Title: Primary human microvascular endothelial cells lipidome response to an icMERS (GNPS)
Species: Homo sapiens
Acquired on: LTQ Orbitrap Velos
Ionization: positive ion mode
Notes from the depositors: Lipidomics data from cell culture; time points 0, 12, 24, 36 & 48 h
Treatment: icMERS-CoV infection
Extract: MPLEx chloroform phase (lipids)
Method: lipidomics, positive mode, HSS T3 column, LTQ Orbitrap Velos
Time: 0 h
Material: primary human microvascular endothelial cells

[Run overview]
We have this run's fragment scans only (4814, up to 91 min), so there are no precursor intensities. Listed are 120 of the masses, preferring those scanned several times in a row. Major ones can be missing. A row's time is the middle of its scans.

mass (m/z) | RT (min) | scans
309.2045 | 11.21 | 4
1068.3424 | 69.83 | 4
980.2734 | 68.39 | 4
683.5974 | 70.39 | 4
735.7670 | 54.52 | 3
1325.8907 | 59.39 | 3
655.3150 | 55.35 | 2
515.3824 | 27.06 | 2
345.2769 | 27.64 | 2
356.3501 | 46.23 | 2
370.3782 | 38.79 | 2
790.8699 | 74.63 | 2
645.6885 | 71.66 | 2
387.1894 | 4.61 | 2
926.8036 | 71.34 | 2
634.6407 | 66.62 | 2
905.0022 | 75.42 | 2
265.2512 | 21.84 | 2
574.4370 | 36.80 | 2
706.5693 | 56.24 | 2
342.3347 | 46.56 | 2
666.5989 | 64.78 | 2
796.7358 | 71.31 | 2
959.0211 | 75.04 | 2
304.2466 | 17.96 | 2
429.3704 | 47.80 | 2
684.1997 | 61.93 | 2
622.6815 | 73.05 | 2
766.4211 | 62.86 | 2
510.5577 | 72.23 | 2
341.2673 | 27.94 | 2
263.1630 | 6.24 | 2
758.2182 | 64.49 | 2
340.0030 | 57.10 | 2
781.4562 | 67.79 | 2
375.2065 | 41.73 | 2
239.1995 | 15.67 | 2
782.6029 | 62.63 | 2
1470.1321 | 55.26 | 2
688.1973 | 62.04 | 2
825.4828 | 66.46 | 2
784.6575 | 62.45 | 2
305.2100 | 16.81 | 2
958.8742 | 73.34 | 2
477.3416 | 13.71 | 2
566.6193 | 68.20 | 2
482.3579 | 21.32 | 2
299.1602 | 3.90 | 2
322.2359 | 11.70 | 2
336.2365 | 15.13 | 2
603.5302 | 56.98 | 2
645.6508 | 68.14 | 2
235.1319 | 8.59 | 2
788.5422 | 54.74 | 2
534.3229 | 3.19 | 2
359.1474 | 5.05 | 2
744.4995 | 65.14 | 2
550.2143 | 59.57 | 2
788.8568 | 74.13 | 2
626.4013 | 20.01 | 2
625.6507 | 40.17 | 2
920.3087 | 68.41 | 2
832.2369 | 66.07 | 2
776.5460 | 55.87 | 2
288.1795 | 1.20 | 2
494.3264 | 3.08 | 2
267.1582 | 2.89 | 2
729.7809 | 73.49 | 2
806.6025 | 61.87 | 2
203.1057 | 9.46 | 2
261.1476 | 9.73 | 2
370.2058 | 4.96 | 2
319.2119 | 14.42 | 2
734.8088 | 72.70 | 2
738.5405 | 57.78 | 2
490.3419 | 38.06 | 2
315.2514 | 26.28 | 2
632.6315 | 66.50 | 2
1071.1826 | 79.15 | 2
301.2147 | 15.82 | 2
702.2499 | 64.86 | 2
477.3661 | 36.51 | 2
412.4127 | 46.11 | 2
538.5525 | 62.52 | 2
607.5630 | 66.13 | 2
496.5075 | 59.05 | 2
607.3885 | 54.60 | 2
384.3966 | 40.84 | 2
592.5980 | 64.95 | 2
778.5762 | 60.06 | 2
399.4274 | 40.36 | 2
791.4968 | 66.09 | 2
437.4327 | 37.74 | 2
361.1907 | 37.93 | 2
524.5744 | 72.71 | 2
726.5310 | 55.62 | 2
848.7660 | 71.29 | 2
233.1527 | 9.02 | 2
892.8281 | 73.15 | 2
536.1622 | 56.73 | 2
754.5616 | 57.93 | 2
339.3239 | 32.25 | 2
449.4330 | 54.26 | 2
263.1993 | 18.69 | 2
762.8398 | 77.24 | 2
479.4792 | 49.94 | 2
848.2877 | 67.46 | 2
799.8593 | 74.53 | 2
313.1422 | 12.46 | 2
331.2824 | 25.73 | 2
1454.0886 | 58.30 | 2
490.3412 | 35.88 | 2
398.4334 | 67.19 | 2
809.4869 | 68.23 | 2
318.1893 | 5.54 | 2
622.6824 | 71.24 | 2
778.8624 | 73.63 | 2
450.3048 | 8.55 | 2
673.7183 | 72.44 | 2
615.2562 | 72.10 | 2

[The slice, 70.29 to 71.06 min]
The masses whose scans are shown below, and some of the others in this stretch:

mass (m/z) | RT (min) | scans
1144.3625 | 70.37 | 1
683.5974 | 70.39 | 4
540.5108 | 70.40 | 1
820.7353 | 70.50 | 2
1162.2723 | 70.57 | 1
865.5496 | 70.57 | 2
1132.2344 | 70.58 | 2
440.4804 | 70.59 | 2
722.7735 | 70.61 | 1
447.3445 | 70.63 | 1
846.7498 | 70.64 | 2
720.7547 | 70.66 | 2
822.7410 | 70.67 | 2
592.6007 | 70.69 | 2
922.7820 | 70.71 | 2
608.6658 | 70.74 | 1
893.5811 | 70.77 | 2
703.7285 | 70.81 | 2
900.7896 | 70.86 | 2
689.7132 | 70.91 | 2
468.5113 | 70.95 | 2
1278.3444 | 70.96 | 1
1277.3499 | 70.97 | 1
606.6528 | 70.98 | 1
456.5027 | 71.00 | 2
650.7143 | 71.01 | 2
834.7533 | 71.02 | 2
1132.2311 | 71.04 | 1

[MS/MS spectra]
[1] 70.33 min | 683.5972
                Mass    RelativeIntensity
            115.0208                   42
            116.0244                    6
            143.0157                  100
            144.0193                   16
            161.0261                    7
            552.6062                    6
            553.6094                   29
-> Likely formula C42H82O4S ([M+H]+, ion C42H83O4S+). (p = 0.72).
Possible structures for C42H82O4S [M+H]+ (probability):
- octadecyl 3-(3-octadecoxy-3-oxopropyl)sulfanylpropanoate, CCCCCCCCCCCCCCCCCCOC(=O)CCSCCC(=O)OCCCCCCCCCCCCCCCCCC, p=0.45
- CC(C)CCCCCCCCCCCCCCCOC(=O)CCSCCC(=O)OCCCCCCCCCCCCCCCC(C)C, p=0.04
- none of these, p=0.51
Assigned peaks:
- 115.0208 C5H7OS+
- 143.0157 C6H7O2S+
- 161.0261 C6H9O3S+

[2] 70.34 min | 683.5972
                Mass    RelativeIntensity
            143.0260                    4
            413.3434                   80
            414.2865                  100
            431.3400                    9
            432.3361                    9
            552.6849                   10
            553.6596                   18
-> Tentative composition C42H83O4S+. A better scan would help confirm this. Some main peaks are unassigned, so the spectrum may be mixed.

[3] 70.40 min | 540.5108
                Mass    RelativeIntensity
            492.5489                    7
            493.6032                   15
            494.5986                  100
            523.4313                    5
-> Likely inorganic or metal-containing ion. (p = 0.65)

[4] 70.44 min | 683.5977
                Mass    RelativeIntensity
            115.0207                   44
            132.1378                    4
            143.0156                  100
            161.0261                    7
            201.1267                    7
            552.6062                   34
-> Likely formula C42H82O4S ([M+H]+, ion C42H83O4S+). (p = 0.72).
Possible structures for C42H82O4S [M+H]+ (probability):
- octadecyl 3-(3-octadecoxy-3-oxopropyl)sulfanylpropanoate, CCCCCCCCCCCCCCCCCCOC(=O)CCSCCC(=O)OCCCCCCCCCCCCCCCCCC, p=0.45
- CC(C)CCCCCCCCCCCCCCCOC(=O)CCSCCC(=O)OCCCCCCCCCCCCCCCC(C)C, p=0.04
- none of these, p=0.51
Assigned peaks:
- 115.0207 C5H7OS+
- 143.0156 C6H7O2S+
- 161.0261 C6H9O3S+
- 201.1267 C14H17O+

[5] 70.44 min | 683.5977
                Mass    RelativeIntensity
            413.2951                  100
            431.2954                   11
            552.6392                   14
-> Tentative composition C42H83O4S+. A better scan would help confirm this. Some main peaks are unassigned, so the spectrum may be mixed.

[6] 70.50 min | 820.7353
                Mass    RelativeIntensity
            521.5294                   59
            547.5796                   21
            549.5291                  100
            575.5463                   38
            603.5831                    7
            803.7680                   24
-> Ion formula C51H98NO6+; adduct and structure open. A better scan would help confirm this.

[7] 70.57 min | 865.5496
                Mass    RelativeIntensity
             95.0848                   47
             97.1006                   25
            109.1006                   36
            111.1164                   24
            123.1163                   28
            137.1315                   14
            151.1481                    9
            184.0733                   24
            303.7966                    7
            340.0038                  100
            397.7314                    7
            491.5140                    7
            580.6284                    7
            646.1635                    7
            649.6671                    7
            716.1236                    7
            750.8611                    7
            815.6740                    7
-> Low-mass fragments fit 151.1481 C11H19+, 137.1315 C10H17+, 123.1163 C9H15+, 111.1164 C8H15+, 109.1006 C8H13+, 97.1006 C7H13+, 95.0848 C7H11+. No formula scored well. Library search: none.

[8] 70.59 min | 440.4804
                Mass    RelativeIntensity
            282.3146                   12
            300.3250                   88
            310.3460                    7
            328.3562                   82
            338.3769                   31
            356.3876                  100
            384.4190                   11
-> Tentative composition C29H62NO+. The call may need more than this one scan. (p = 0.67).
Assigned peaks:
- 282.3146 C19H40N+ (loss of C10H22O)
- 300.3250 C19H42NO+ (loss of C10H20)
- 310.3460 C21H44N+ (loss of C8H18O)
- 328.3562 C21H46NO+ (loss of C8H16)
- 338.3769 C23H48N+ (loss of C6H14O)
- 356.3876 C23H50NO+ (loss of C6H12)
- 384.4190 C25H54NO+ (loss of C4H8)

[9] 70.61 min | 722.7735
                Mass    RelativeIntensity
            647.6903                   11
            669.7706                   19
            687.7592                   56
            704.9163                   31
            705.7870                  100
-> Tentative composition C48H100NO2+. Some main peaks are unassigned, so the spectrum may be mixed.

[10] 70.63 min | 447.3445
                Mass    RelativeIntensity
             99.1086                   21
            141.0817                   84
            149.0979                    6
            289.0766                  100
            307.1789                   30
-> Tentative composition C28H47O4+. A better scan would help confirm this. Some main peaks are unassigned, so the spectrum may be mixed.

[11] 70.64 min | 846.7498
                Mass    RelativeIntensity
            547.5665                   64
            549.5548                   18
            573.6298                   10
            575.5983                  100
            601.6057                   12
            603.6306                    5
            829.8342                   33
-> Ion formula C53H100NO6+; adduct and structure open. A better scan would help confirm this. (p = 0.98).
Assigned peaks:
- 573.6298 C41H81+

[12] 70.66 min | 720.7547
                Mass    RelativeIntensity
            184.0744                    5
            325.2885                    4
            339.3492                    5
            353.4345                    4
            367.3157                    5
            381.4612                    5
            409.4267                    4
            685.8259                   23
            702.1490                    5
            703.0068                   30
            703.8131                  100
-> Tentative composition C48H98NO2+. A better scan would help confirm this. Some main peaks are unassigned, so the spectrum may be mixed.

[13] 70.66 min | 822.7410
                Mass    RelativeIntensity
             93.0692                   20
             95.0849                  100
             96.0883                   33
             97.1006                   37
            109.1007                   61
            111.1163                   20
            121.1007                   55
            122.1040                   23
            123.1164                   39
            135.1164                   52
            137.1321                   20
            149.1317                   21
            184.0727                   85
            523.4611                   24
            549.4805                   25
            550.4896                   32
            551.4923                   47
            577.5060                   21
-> Low-mass fragments fit 149.1317 C11H17+, 137.1321 C10H17+, 135.1164 C10H15+, 123.1164 C9H15+, 121.1007 C9H13+, 111.1163 C8H15+, 109.1007 C8H13+, 97.1006 C7H13+, 95.0849 C7H11+, 93.0692 C7H9+. No formula scored well. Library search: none.

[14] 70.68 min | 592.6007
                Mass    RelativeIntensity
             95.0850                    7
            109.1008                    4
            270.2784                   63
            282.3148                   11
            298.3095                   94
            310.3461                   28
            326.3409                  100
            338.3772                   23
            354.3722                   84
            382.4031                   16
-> Tentative composition C39H78NO2+. (p = 0.90).
Assigned peaks:
- 95.0850 C7H11+
- 109.1008 C8H13+
- 270.2784 C17H36NO+
- 282.3148 C19H40N+
- 298.3095 C19H40NO+
- 310.3461 C21H44N+
- 326.3409 C21H44NO+
- 338.3772 C23H48N+
- 354.3722 C23H48NO+
- 382.4031 C25H52NO+

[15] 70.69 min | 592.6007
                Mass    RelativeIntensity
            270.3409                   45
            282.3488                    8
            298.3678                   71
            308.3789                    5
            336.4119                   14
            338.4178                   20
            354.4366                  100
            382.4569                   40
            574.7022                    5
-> Tentative composition C39H78NO2+. A better scan would help confirm this. Some main peaks are unassigned, so the spectrum may be mixed.

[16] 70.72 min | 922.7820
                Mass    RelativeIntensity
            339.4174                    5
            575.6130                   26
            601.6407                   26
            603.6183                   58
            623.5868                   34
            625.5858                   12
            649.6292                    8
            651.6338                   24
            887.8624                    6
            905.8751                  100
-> Tentative composition C59H104NO6+.

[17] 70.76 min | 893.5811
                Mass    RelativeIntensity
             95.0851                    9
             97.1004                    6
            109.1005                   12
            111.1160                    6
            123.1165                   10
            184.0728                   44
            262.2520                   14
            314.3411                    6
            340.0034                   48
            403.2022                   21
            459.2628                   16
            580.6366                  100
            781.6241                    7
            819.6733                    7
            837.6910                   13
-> Low-mass fragments fit 123.1165 C9H15+, 111.1160 C8H15+, 109.1005 C8H13+, 97.1004 C7H13+, 95.0851 C7H11+. No formula scored well. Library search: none.

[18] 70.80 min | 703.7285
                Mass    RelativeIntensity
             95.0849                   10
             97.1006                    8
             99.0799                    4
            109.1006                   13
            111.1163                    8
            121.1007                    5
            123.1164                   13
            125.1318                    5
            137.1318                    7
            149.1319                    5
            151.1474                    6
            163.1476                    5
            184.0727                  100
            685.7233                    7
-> Low-mass fragments fit 163.1476 C12H19+, 151.1474 C11H19+, 149.1319 C11H17+, 137.1318 C10H17+, 123.1164 C9H15+, 111.1163 C8H15+, 109.1006 C8H13+, 97.1006 C7H13+, 95.0849 C7H11+. No formula scored well. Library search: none.

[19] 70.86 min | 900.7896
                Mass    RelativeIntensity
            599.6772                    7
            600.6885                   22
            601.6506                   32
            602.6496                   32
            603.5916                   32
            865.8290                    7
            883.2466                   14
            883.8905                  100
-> Tentative composition C57H104NO6+. The selected precursor is its M+2 isotope peak.

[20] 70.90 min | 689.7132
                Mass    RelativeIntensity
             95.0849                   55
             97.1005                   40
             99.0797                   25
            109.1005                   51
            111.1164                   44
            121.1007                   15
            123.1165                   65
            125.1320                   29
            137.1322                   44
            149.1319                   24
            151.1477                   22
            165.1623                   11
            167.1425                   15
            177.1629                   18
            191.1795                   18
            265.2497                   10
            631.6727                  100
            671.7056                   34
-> Ion C47H93O2+; neutral C47H92O2, RDBE 2; structure open.
Assigned peaks:
- 95.0849 C7H11+
- 97.1005 C7H13+
- 99.0797 C6H11O+
- 109.1005 C8H13+
- 111.1164 C8H15+
- 121.1007 C9H13+
- 123.1165 C9H15+
- 125.1320 C9H17+
- 137.1322 C10H17+
- 149.1319 C11H17+
- 151.1477 C11H19+
- 165.1623 C12H21+
- 167.1425 C11H19O+
- 177.1629 C13H21+
- 191.1795 C14H23+
- 631.6727 C44H87O+ (loss of C3H6O)
- 671.7056 C47H91O+ (loss of H2O)

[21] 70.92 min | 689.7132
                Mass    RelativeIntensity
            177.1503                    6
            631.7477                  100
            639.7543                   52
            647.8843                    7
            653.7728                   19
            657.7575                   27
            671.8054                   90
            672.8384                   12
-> Likely inorganic or metal-containing ion. (p = 0.65)

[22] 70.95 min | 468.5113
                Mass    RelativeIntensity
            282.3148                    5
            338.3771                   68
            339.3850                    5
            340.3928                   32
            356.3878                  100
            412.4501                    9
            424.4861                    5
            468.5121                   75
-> Likely formula C31H66NO ([M]+, ion C31H66NO+). (p = 0.85).
Assigned peaks:
- 282.3148 C19H40N+ (loss of C12H26O)
- 338.3771 C23H48N+ (loss of C8H18O)
- 340.3928 C23H50N+ (loss of C8H16O)
- 356.3878 C23H50NO+ (loss of C8H16)
- 412.4501 C27H58NO+ (loss of C4H8)
- 424.4861 C29H62N+ (loss of C2H4O)
- 468.5121 C31H66NO+ precursor

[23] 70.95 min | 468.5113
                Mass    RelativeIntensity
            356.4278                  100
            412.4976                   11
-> Ion formula C31H66NO+; adduct and structure open. A better scan would help confirm this.

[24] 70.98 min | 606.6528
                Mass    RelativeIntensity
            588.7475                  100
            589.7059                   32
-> Likely inorganic or metal-containing ion. A better scan would help confirm this. (p = 0.78)

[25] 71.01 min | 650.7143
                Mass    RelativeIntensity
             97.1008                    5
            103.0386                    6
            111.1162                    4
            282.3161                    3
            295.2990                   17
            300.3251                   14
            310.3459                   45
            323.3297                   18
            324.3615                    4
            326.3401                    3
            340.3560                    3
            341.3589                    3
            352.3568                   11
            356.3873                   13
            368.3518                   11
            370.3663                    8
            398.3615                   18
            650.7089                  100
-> Tentative composition C44H92NO+. A better scan would help confirm this. (p = 0.69).
Assigned peaks:
- 97.1008 C7H13+
- 111.1162 C8H15+
- 295.2990 C20H39O+
- 300.3251 C19H42NO+
- 310.3459 C21H44N+
- 323.3297 C22H43O+
- 324.3615 C22H46N+
- 326.3401 C21H44NO+
- 340.3560 C22H46NO+
- 356.3873 C23H50NO+
- 650.7089 C44H92NO+ precursor

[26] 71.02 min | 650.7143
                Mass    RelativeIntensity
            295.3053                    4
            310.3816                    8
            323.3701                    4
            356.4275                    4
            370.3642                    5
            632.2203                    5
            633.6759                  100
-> Tentative composition C44H92NO+. A better scan would help confirm this.

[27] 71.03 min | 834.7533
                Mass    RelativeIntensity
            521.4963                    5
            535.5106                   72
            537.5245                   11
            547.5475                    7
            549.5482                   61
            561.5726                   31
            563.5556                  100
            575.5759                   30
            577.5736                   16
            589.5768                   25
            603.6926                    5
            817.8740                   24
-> Ion formula C52H100NO6+; adduct and structure open. A better scan would help confirm this.

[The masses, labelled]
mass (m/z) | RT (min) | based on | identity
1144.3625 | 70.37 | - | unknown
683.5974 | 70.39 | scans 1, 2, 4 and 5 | probably C42H82O4S [M+H]+
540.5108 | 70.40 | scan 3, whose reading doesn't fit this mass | unknown
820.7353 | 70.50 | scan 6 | probably C51H98NO6+
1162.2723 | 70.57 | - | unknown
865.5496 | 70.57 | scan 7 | unknown
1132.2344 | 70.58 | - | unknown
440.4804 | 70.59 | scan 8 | tentatively C29H62NO+
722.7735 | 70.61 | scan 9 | tentatively C48H100NO2+ (the spectrum may be mixed)
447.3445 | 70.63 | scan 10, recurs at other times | tentatively C28H47O4+ (the spectrum may be mixed) (perhaps background, or a peak's tail)
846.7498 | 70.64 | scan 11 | probably C53H100NO6+
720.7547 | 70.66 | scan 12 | tentatively C48H98NO2+ (the spectrum may be mixed)
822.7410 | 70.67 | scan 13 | unknown
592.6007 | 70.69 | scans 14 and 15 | tentatively C39H78NO2+
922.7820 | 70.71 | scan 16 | tentatively C59H104NO6+
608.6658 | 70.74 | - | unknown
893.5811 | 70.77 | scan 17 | unknown
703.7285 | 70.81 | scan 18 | unknown
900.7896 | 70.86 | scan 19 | perhaps an isotope peak of C57H104NO6+
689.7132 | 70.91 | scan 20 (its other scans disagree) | C47H93O2+
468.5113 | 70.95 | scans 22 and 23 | probably C31H66NO [M]+
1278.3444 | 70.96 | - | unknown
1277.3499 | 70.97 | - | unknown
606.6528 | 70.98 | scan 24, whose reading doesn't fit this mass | unknown
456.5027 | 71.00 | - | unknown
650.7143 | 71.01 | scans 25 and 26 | tentatively C44H92NO+
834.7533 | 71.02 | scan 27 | probably C52H100NO6+
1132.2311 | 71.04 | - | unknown